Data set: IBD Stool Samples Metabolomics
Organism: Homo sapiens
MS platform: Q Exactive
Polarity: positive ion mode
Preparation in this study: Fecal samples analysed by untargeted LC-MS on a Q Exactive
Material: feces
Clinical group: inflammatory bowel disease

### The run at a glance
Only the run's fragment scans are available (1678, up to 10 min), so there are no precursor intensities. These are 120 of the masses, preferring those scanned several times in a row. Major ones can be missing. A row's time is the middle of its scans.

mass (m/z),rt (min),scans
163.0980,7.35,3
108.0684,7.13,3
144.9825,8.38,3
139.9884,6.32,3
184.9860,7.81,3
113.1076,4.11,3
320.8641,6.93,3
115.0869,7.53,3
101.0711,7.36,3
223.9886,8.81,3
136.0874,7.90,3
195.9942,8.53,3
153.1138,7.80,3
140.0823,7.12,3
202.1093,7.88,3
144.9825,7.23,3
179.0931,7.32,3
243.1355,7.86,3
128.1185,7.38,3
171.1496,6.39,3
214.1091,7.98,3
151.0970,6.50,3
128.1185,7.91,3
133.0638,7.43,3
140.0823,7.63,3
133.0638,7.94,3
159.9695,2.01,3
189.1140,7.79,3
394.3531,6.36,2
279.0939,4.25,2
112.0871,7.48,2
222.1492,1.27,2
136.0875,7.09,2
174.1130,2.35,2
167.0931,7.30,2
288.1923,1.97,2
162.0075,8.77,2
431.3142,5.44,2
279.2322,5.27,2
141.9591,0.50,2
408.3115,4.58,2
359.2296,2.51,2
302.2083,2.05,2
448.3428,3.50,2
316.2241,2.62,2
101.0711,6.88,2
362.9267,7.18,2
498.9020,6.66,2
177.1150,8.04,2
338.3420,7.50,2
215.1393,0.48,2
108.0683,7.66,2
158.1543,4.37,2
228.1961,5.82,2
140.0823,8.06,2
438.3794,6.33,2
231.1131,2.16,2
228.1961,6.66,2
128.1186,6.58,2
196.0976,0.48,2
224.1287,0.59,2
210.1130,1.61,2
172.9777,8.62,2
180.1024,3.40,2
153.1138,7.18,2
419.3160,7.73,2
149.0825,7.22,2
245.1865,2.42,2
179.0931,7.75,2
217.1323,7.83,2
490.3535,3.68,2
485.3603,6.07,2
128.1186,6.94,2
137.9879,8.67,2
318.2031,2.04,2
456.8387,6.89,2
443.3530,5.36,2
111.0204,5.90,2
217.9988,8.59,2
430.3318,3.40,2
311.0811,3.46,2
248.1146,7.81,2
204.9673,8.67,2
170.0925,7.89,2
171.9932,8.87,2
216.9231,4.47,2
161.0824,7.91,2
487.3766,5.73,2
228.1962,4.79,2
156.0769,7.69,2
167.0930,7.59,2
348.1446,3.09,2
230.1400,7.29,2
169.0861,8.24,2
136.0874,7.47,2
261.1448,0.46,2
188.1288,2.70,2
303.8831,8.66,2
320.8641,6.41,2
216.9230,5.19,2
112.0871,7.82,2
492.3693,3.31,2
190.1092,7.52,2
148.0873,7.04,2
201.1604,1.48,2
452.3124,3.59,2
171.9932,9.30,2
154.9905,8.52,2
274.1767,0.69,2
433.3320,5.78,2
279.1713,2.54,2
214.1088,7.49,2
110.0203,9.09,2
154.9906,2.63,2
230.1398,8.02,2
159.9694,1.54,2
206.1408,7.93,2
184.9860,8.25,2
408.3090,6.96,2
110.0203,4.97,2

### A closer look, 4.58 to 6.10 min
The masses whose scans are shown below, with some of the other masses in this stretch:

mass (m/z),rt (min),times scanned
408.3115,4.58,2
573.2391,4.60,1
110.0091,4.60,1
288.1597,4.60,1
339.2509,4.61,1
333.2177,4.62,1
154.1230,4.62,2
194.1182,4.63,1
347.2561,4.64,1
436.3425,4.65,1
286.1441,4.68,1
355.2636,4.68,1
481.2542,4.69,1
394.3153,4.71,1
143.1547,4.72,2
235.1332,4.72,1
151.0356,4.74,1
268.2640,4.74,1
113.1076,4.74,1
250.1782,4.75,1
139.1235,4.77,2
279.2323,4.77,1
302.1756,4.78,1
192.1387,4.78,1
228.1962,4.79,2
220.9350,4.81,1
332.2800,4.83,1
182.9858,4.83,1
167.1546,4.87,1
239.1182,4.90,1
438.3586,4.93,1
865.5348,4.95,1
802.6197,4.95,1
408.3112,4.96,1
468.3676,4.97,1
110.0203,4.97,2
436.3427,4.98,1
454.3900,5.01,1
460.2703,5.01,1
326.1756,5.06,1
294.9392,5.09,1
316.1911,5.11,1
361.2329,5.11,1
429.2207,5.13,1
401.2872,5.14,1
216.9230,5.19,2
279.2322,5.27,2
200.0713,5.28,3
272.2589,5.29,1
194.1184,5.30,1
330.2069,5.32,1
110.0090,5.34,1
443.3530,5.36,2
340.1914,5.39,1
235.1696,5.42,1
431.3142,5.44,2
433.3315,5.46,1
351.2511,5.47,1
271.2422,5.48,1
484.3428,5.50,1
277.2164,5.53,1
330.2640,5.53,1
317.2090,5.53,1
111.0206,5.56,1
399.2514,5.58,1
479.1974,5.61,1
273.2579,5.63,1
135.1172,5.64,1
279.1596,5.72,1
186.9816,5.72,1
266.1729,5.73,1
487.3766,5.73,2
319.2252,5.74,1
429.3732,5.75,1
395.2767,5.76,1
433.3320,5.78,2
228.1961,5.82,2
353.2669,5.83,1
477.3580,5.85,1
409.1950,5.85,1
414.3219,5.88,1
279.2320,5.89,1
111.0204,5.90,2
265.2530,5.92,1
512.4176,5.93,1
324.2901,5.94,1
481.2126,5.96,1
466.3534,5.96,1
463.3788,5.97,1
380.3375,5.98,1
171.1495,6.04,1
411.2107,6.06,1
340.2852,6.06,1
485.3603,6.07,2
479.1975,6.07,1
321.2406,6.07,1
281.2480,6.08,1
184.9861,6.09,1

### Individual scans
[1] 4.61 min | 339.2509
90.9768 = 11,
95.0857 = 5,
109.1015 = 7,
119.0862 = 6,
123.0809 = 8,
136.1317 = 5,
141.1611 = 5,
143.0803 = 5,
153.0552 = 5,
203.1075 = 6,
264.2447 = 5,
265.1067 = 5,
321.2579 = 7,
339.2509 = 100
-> Ion formula C18H36NaO4+; adduct and structure open. This ion alone may not settle the call.

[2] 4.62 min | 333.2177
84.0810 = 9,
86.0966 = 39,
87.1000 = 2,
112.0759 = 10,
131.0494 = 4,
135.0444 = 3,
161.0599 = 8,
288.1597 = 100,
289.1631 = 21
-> Best ion formula, uncertain: C19H29N2O3+. This ion alone may not settle the call.
Annotated peaks: 84.0810 C5H10N+ | 86.0966 C5H12N+ | 112.0759 C6H10NO+ | 131.0494 C9H7O+ | 161.0599 C10H9O2+ | 288.1597 C17H22NO3+ loss of C2H7N

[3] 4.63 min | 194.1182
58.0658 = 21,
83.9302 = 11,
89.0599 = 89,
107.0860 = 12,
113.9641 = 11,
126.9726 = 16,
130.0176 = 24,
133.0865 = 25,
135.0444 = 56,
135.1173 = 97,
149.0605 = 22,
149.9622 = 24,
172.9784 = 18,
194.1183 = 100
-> Best ion formula, uncertain: C11H16NO2+.
Annotated peaks: 58.0658 C3H8N+ | 107.0860 C8H11+ loss of C3H5NO2 | 135.0444 C8H7O2+ loss of C3H9N | 135.1173 C10H15+ loss of CHNO2 | 149.0605 C9H9O2+ loss of C2H7N | 194.1183 C11H16NO2+ precursor

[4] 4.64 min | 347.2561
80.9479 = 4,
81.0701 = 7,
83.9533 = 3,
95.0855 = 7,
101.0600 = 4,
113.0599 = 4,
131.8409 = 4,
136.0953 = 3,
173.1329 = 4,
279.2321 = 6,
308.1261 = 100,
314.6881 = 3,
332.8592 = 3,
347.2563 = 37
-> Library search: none. No confident formula. Small ions: 95.0855 C7H11+, 81.0701 C6H9+.

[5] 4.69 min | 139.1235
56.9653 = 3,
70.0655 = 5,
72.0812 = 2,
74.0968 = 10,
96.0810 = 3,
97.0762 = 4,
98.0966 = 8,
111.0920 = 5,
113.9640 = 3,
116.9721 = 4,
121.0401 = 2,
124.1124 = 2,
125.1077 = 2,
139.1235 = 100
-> Best ion formula, uncertain: C8H15N2+. A better scan would help confirm this.
Annotated peaks: 70.0655 C4H8N+ loss of C4H7N | 72.0812 C4H10N+ loss of C4H5N | 74.0968 C4H12N+ loss of C4H3N | 96.0810 C6H10N+ loss of C2H5N | 97.0762 C5H9N2+ loss of C3H6 | 98.0966 C6H12N+ loss of C2H3N | 111.0920 C6H11N2+ loss of C2H4 | 125.1077 C7H13N2+ loss of CH2 | 139.1235 C8H15N2+ precursor

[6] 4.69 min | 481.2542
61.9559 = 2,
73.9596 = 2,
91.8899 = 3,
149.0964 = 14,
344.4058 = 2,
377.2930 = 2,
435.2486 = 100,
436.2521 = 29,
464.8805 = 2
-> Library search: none. No confident formula. Mass differences fit CH2O2 to 435.2486. Small ions: 149.0964 C10H13O+.

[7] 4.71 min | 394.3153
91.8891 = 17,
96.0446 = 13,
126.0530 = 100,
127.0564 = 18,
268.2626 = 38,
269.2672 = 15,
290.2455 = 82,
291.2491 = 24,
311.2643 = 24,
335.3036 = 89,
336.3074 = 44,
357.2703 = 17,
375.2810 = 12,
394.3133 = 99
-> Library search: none. No confident formula. Small ions: 96.0446 C5H6NO+.

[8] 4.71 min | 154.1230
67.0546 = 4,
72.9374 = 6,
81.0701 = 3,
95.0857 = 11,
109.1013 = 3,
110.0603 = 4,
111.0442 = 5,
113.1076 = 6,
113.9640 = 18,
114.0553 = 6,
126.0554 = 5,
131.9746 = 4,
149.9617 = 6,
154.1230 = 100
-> Best ion formula, uncertain: C9H16NO+.

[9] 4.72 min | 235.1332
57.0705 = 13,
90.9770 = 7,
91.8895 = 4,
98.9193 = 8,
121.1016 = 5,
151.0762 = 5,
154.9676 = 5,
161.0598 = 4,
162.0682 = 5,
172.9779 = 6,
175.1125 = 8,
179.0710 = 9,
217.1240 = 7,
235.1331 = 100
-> Ion formula C14H19O3+; adduct and structure open.
Annotated peaks: 57.0705 C4H9+ | 121.1016 C9H13+ | 151.0762 C9H11O2+ loss of C5H8O | 161.0598 C10H9O2+ loss of C4H10O | 162.0682 C10H10O2+• | 175.1125 C12H15O+ loss of C2H4O2 | 179.0710 C10H11O3+ loss of C4H8 | 235.1331 C14H19O3+ precursor

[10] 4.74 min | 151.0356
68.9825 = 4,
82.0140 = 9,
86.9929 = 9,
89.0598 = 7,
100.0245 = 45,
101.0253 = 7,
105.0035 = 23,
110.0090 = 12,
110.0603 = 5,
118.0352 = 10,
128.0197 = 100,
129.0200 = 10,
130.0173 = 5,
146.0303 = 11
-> Probably not a sample metabolite as such: magnesium adduct ion, MgC5H7N2O2+.

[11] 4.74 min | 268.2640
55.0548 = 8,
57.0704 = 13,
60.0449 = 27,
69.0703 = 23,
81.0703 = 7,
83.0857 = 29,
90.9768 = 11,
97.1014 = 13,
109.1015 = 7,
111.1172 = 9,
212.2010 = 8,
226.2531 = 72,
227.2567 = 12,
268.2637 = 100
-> Best ion formula, uncertain: C17H34NO+.
Annotated peaks: 55.0548 C4H7+ | 57.0704 C4H9+ | 60.0449 C2H6NO+ | 69.0703 C5H9+ | 81.0703 C6H9+ | 83.0857 C6H11+ | 97.1014 C7H13+ | 109.1015 C8H13+ | 111.1172 C8H15+ | 212.2010 C13H26NO+ loss of C4H8 | 226.2531 C15H32N+ loss of C2H2O | 268.2637 C17H34NO+ precursor

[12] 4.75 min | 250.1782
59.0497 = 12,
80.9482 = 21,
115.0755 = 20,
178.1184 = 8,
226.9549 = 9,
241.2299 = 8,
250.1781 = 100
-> Ion formula C13H25NNaO2+; adduct and structure open. This ion alone may not settle the call.

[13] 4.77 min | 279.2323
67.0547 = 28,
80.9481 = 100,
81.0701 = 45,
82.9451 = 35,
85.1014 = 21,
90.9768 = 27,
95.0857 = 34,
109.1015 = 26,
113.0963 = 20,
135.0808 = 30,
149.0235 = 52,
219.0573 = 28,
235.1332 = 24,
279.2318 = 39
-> Ion formula C18H31O2+; adduct and structure open. May be an in-source fragment.

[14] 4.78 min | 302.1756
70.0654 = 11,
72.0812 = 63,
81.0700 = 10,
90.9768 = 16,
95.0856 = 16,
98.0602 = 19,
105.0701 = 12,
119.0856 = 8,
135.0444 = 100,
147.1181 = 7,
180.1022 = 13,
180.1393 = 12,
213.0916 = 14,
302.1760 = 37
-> Tentatively Piperamide-C7:1, O=C(CCCCC=Cc1ccc2c(c1)OCO2)N1CCCC1 (C18H23NO3, [M+H]+). Likely class: Benzodioxoles.
Structure candidates for C18H23NO3 [M+H]+, most likely first: 56% Piperamide-C7:1, O=C(CCCCC=Cc1ccc2c(c1)OCO2)N1CCCC1 | 44% something else
Annotated peaks: 70.0654 C4H8N+ | 72.0812 C4H10N+ | 81.0700 C6H9+ | 95.0856 C7H11+ | 98.0602 C5H8NO+ | 105.0701 C8H9+ | 119.0856 C9H11+ | 135.0444 C8H7O2+ | 147.1181 C11H15+ | 180.1022 C10H14NO2+ | 180.1393 C11H18NO+ | 213.0916 C14H13O2+ loss of C4H11NO | 302.1760 C18H24NO3+ precursor

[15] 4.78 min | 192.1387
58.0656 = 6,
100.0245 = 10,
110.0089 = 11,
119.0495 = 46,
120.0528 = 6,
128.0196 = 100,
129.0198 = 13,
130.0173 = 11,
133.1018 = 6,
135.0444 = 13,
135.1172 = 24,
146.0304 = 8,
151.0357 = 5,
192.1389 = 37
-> Best ion formula, uncertain: C12H18NO+. Some main peaks are unassigned, so the spectrum may be mixed.

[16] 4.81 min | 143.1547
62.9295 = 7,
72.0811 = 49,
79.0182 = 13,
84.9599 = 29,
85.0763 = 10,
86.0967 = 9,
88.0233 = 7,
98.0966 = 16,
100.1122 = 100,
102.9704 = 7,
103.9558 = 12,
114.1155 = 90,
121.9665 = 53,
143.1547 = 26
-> Likely formula C8H18N2 ([M+H]+, ion C8H19N2+).
Annotated peaks: 72.0811 C4H10N+ loss of C4H9N | 85.0763 C4H9N2+ loss of C4H10 | 86.0967 C5H12N+ loss of C3H7N | 98.0966 C6H12N+ loss of C2H7N | 100.1122 C6H14N+ loss of C2H5N | 143.1547 C8H19N2+ precursor

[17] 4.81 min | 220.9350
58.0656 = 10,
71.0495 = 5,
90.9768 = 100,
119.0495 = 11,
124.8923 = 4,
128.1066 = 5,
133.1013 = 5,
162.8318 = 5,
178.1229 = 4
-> Likely inorganic or metal-containing ion. A better scan would help confirm this.

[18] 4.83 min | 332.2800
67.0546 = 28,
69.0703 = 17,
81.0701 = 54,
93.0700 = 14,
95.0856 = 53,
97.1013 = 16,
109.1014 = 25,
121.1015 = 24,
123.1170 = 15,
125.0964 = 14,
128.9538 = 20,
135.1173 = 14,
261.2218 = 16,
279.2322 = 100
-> Likely formula C18H34O4 ([M+NH4]+, ion C18H38NO4+).
Annotated peaks: 67.0546 C5H7+ | 69.0703 C5H9+ | 81.0701 C6H9+ | 93.0700 C7H9+ | 95.0856 C7H11+ | 97.1013 C7H13+ | 109.1014 C8H13+ | 121.1015 C9H13+ | 123.1170 C9H15+ | 125.0964 C8H13O+ | 135.1173 C10H15+ | 261.2218 C18H29O+ | 279.2322 C18H31O2+ loss of 2 H2O + NH3

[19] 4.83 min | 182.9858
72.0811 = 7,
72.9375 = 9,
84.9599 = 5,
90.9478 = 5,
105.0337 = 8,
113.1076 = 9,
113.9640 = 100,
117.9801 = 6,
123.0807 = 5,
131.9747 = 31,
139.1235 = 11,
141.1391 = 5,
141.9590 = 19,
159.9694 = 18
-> Likely inorganic or metal-containing ion.

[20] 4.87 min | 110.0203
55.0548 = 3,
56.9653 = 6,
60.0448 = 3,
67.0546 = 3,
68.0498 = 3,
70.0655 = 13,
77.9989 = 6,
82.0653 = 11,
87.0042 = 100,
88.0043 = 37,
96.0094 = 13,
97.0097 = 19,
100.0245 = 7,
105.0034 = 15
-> Likely inorganic or metal-containing ion.

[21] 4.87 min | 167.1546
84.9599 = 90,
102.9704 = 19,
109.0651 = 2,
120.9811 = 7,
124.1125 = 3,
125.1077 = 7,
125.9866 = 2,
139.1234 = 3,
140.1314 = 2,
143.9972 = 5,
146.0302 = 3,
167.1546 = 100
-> Best ion formula, uncertain: C10H19N2+. The call may need more than this one scan. Some main peaks are unassigned, so the spectrum may be mixed.

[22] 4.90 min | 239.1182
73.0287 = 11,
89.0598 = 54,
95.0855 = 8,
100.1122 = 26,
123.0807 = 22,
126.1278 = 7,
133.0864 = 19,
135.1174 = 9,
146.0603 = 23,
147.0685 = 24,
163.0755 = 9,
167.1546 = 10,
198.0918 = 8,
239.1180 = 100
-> Best ion formula, uncertain: C15H15N2O+. The call may need more than this one scan.

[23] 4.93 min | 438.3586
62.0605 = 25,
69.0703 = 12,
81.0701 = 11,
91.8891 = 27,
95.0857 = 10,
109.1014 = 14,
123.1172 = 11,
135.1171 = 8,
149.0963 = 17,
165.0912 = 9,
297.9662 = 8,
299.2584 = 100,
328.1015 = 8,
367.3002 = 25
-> Ion formula C26H48NO4+; adduct and structure open. Likely class: Steroids and steroid derivatives.
Annotated peaks: 69.0703 C5H9+ | 81.0701 C6H9+ | 95.0857 C7H11+ | 109.1014 C8H13+ | 123.1172 C9H15+ | 135.1171 C10H15+ | 149.0963 C10H13O+ | 165.0912 C10H13O2+ | 299.2584 C18H35O3+ | 367.3002 C26H39O+

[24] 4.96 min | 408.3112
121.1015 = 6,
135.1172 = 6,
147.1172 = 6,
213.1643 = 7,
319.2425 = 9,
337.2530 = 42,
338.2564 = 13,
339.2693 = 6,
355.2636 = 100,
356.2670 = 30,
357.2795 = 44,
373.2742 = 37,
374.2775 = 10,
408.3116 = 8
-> [M+NH4]+ of C24H38O4; a weak lead is 7alpha-hydroxy-3-oxo-5beta-cholan-24-oate, CC(CCC(=O)O)C1CCC2C3C(O)CC4CC(=O)CCC4(C)C3CCC12C or something close to it. Likely class: Steroids and steroid derivatives.
Structure candidates for C24H38O4 [M+NH4]+, most likely first: 42% 7alpha-hydroxy-3-oxo-5beta-cholan-24-oate, CC(CCC(=O)O)C1CCC2C3C(O)CC4CC(=O)CCC4(C)C3CCC12C | 24% 12alpha-hydroxy-3-oxo-5beta-cholan-24-oate, CC(CCC(=O)O)C1CCC2C3CCC4CC(=O)CCC4(C)C3CC(O)C12C | 6% 3beta-Hydroxy-11-oxo-5beta-cholan-24-oic Acid, CC(CCC(=O)O)C1CCC2C3CCC4CC(O)CCC4(C)C3C(=O)CC12C | 5% CC(CCC(=O)O)C1CCC2C3CC(=O)C4CC(O)CCC4(C)C3CCC12C | 23% something else
Annotated peaks: 121.1015 C9H13+ | 135.1172 C10H15+ | 147.1172 C11H15+ | 213.1643 C16H21+ | 319.2425 C24H31+ | 337.2530 C24H33O+ | 355.2636 C24H35O2+ loss of 2 H2O + NH3 | 373.2742 C24H37O3+ loss of H2O + NH3 | 408.3116 C24H42NO4+ precursor

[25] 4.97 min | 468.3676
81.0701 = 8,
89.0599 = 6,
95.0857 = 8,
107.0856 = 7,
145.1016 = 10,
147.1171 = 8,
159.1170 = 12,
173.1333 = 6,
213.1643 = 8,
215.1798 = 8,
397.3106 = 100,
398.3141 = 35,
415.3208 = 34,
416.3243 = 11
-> [M+NH4]+ of C27H46O5, probably trihydroxycholestanoic acid, CC(CCCC(C)C1CCC2C3C(O)CC4CC(O)CCC4(C)C3CC(O)C12C)C(=O)O. Likely class: Steroids and steroid derivatives.
Structure candidates for C27H46O5 [M+NH4]+, most likely first: 75% trihydroxycholestanoic acid, CC(CCCC(C)C1CCC2C3C(O)CC4CC(O)CCC4(C)C3CC(O)C12C)C(=O)O | 3% CC(CCCC(C)C1CC(O)C2C3C(O)CC4CC(O)CCC4(C)C3CCC12C)C(=O)O | 22% something else
Annotated peaks: 81.0701 C6H9+ | 95.0857 C7H11+ | 107.0856 C8H11+ | 145.1016 C11H13+ | 147.1171 C11H15+ | 159.1170 C12H15+ | 173.1333 C13H17+ | 213.1643 C16H21+ | 215.1798 C16H23+ | 397.3106 C27H41O2+ | 415.3208 C27H43O3+ loss of 2 H2O + NH3

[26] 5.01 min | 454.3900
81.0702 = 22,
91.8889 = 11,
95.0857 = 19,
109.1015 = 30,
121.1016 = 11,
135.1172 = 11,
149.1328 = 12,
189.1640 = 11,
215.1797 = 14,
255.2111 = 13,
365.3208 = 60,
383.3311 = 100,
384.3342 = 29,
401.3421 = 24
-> Likely formula C27H48O4 ([M+NH4]+, ion C27H52NO4+). Likely class: Steroids and steroid derivatives.
Annotated peaks: 81.0702 C6H9+ | 95.0857 C7H11+ | 109.1015 C8H13+ | 121.1016 C9H13+ | 135.1172 C10H15+ | 149.1328 C11H17+ | 189.1640 C14H21+ | 215.1797 C16H23+ | 365.3208 C27H41+ | 383.3311 C27H43O+ | 401.3421 C27H45O2+ loss of 2 H2O + NH3

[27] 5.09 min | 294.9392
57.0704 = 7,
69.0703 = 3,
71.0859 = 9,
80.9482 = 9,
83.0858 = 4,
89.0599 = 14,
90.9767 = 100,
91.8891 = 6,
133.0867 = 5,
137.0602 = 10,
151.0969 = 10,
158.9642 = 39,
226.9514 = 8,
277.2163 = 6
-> Likely salt cluster ion.

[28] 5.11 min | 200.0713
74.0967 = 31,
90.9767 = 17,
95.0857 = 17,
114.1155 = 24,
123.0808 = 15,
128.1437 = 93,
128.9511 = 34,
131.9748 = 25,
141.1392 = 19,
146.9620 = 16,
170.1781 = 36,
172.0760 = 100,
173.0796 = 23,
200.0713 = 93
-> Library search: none. No confident formula. Mass differences fit CO to 172.0760. Small ions: 123.0808 C8H11O+.

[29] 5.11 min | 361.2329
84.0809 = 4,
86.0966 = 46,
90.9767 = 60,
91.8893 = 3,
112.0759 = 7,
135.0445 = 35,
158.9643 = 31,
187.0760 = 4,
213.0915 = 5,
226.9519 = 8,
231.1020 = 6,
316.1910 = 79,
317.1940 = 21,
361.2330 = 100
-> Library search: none. No confident formula. Small ions: 112.0759 C6H10NO+, 86.0966 C5H12N+.

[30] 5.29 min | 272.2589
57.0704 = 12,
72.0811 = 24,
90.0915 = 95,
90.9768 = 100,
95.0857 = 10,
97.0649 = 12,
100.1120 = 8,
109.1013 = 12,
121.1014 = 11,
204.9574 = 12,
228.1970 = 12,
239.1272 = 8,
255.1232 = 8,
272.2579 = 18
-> Best ion formula, uncertain: C16H34NO2+.
Annotated peaks: 57.0704 C4H9+ | 72.0811 C4H10N+ | 90.0915 C4H12NO+ | 95.0857 C7H11+ | 97.0649 C6H9O+ | 100.1120 C6H14N+ | 109.1013 C8H13+ | 121.1014 C9H13+ | 228.1970 C13H26NO2+ loss of C3H8 | 272.2579 C16H34NO2+ precursor

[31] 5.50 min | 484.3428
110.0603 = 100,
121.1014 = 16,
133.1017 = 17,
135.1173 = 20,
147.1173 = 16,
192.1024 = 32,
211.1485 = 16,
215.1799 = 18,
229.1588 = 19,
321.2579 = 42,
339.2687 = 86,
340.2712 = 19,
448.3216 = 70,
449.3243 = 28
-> Level 3: related to the [M+H]+ ion of Phe-DCA, CC(CCC(=O)NC(Cc1ccccc1)C(=O)O)C1CCC2C3CCC4CC(O)CCC4(C)C3CC(O)C12C, with -C3H4O (-56.0262 Da). (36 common, 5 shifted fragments) That gives C30H45NO4 ([M+H]+). The link is tentative.
Annotated peaks: 110.0603 C6H8NO+ | 121.1014 C9H13+ | 133.1017 C10H13+ | 135.1173 C10H15+ | 147.1173 C11H15+ | 192.1024 C11H14NO2+ | 211.1485 C16H19+ | 215.1799 C16H23+ | 229.1588 C16H21O+ | 321.2579 C24H33+ | 339.2687 C24H35O+ | 448.3216 C30H42NO2+ loss of 2 H2O

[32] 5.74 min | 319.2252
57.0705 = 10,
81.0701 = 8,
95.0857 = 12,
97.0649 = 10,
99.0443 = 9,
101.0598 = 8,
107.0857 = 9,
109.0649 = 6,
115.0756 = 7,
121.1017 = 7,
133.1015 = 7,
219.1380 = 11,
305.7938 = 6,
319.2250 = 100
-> Ion formula C18H32NaO3+; adduct and structure open. This ion alone may not settle the call.
Annotated peaks: 57.0705 C4H9+ | 81.0701 C6H9+ | 95.0857 C7H11+ | 97.0649 C6H9O+ | 99.0443 C5H7O2+ | 101.0598 C5H9O2+ | 107.0857 C8H11+ | 109.0649 C7H9O+ | 115.0756 C6H11O2+ | 121.1017 C9H13+ | 133.1015 C10H13+ | 319.2250 C18H32NaO3+ precursor

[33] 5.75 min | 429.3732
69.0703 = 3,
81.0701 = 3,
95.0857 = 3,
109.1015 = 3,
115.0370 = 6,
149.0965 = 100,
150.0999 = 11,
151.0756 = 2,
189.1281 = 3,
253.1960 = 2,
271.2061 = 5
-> Ion formula C29H49O2+; adduct and structure open. Likely class: Prenol lipids.
Structure candidates for C29H48O2 [M+H]+, most likely first: 10% CC(=CCCC(C)CCCC1(C)CCc2c(C)c(O)c(C)c(C)c2O1)CCCC(C)C | 3% Cc1cc(C)c2c(c1C)OC(C)(CCCC(C)CCCC(C)CCCC1(C)CO1)CC2 (in silico) | 87% something else
Annotated peaks: 149.0965 C10H13O+ | 271.2061 C19H27O+

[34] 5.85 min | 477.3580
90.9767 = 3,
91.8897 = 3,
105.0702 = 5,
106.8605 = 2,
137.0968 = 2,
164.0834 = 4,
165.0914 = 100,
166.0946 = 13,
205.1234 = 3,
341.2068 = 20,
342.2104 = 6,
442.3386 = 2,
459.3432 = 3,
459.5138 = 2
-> Likely formula C29H48O5 ([M+H]+, ion C29H49O5+). Likely class: Prenol lipids.
Structure candidates for C29H48O5 [M+H]+, most likely first: 15% Cc1c(C)c2c(c(C)c1O)CCC(C)(CCCC(C)CCCC(C)(O)CCCC(C)C(=O)O)O2 (in silico) | 7% CC1=C(C)C(=O)C(CCC(C)(O)CCCC(C)CCCC(C)CCCC(C)C(=O)O)=C(C)C1=O | 78% something else
Annotated peaks: 105.0702 C8H9+ | 165.0914 C10H13O2+

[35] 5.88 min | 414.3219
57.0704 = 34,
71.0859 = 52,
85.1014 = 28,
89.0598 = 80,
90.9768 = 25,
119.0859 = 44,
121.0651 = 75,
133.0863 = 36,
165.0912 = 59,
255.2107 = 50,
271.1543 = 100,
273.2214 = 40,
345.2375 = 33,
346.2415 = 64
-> Likely formula C23H40O5 ([M+NH4]+, ion C23H44NO5+).
Structure candidates for C23H40O5 [M+NH4]+, most likely first: 6% nonoxynol 4, CCCCCCCCCc1ccc(OCCOCCOCCOCCO)cc1 | 4% CCCCCCC(C)(C)c1ccc(OCCOCCOCCOCCO)cc1 | 90% something else
Annotated peaks: 57.0704 C4H9+ | 71.0859 C5H11+ | 85.1014 C6H13+ | 119.0859 C9H11+ | 121.0651 C8H9O+ | 165.0912 C10H13O2+ | 271.1543 C14H23O5+

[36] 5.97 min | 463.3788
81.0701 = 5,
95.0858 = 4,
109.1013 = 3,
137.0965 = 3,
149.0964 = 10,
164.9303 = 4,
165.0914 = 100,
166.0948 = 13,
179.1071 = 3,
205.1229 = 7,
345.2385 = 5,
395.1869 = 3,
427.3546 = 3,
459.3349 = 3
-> Likely formula C29H50O4 ([M+H]+, ion C29H51O4+). Likely class: Prenol lipids.
Annotated peaks: 81.0701 C6H9+ | 95.0858 C7H11+ | 149.0964 C10H13O+ | 165.0914 C10H13O2+ | 205.1229 C13H17O2+

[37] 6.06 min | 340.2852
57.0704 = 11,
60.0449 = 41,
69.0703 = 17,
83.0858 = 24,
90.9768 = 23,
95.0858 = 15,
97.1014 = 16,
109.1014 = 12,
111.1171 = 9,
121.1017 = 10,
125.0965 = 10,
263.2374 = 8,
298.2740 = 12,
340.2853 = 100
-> Ion formula C20H38NO3+; adduct and structure open.
Annotated peaks: 57.0704 C4H9+ | 60.0449 C2H6NO+ | 69.0703 C5H9+ | 83.0858 C6H11+ | 95.0858 C7H11+ | 97.1014 C7H13+ | 109.1014 C8H13+ | 111.1171 C8H15+ | 121.1017 C9H13+ | 125.0965 C8H13O+ | 263.2374 C18H31O+ loss of C2H7NO2 | 298.2740 C18H36NO2+ loss of C2H2O | 340.2853 C20H38NO3+ precursor

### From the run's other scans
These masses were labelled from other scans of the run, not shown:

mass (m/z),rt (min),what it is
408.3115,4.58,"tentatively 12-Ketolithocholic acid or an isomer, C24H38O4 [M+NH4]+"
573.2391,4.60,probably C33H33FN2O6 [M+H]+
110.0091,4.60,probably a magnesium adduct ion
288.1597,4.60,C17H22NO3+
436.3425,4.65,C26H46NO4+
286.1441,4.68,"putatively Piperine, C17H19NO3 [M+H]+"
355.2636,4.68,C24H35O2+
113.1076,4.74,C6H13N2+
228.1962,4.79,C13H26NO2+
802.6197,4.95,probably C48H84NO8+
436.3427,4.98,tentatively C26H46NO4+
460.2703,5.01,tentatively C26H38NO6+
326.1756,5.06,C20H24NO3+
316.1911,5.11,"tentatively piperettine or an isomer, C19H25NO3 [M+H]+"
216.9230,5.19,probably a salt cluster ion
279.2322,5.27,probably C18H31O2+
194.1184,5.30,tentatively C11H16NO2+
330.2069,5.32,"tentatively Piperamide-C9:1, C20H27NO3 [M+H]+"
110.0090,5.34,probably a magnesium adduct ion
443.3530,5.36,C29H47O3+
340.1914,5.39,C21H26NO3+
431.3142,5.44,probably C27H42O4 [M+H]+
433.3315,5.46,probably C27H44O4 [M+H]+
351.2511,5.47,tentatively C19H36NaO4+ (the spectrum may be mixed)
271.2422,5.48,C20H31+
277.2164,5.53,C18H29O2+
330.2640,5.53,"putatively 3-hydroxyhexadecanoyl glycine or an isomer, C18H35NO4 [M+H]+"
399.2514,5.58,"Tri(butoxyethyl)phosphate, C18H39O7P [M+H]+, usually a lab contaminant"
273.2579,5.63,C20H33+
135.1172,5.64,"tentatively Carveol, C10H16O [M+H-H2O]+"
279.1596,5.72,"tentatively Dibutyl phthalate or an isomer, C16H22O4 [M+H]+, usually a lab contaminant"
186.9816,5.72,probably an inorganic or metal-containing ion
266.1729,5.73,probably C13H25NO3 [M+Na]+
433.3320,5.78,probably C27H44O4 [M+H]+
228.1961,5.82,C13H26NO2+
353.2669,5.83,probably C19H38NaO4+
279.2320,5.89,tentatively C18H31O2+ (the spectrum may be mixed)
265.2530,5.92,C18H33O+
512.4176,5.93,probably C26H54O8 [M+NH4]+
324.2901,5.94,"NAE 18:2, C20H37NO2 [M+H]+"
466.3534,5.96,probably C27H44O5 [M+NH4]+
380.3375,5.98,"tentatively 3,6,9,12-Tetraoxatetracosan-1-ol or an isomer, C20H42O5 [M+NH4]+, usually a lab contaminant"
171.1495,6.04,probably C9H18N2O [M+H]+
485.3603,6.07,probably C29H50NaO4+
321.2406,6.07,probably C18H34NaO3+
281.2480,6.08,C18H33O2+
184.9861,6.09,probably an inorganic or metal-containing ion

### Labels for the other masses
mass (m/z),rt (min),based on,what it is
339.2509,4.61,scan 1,probably C18H36NaO4+
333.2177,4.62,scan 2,tentatively C19H29N2O3+
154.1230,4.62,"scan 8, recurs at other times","tentatively C9H16NO+ (perhaps background, or a peak's tail)"
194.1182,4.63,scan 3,tentatively C11H16NO2+
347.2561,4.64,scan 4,not assigned
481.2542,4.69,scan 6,not assigned
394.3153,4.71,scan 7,not assigned
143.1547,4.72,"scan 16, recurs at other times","probably C8H18N2 [M+H]+ (perhaps background, or a peak's tail)"
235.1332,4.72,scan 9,C14H19O3+
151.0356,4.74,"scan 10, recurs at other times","probably a magnesium adduct ion (perhaps background, or a peak's tail)"
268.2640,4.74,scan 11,tentatively C17H34NO+
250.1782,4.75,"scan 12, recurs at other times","probably C13H25NNaO2+ (perhaps background, or a peak's tail)"
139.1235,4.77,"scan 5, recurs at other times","tentatively C8H15N2+ (perhaps background, or a peak's tail)"
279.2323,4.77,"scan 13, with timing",probably [M+H-2H2O]+ of the molecule that gives 332.2800 (C18H34O4)
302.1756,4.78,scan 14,"tentatively Piperamide-C7:1, C18H23NO3 [M+H]+"
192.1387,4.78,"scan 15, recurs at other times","tentatively C12H18NO+ (the spectrum may be mixed) (perhaps background, or a peak's tail)"
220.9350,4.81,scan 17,probably an inorganic or metal-containing ion
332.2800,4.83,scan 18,probably C18H34O4 [M+NH4]+
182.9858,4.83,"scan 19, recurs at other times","probably an inorganic or metal-containing ion (perhaps background, or a peak's tail)"
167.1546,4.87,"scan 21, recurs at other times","tentatively C10H19N2+ (the spectrum may be mixed) (perhaps background, or a peak's tail)"
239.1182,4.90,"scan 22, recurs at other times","tentatively C15H15N2O+ (perhaps background, or a peak's tail)"
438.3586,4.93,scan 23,C26H48NO4+
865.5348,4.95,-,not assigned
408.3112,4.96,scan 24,"tentatively 7alpha-hydroxy-3-oxo-5beta-cholan-24-oate or an isomer, C24H38O4 [M+NH4]+"
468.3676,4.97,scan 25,"likely trihydroxycholestanoic acid, C27H46O5 [M+NH4]+"
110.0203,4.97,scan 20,probably an inorganic or metal-containing ion
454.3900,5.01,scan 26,probably C27H48O4 [M+NH4]+
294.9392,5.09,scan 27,probably a salt cluster ion
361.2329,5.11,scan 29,not assigned
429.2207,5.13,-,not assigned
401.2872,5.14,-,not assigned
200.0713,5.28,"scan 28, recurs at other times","not assigned (perhaps background, or a peak's tail)"
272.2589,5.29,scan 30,tentatively C16H34NO2+
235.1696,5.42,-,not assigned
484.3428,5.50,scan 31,probably C30H45NO4 [M+H]+
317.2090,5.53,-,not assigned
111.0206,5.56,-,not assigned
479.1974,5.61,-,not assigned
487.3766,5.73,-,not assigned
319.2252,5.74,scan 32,probably C18H32NaO3+
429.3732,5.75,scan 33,C29H49O2+
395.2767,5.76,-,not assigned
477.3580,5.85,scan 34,probably C29H48O5 [M+H]+
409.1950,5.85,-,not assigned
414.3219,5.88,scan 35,probably C23H40O5 [M+NH4]+
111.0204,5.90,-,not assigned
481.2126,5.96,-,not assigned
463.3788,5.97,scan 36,probably C29H50O4 [M+H]+
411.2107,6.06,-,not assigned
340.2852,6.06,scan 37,C20H38NO3+
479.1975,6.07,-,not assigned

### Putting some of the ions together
- At 4.83 min, 2 masses probably come from one molecule, C18H34O4: 332.2800 [M+NH4]+ and 279.2323 [M+H-2H2O]+.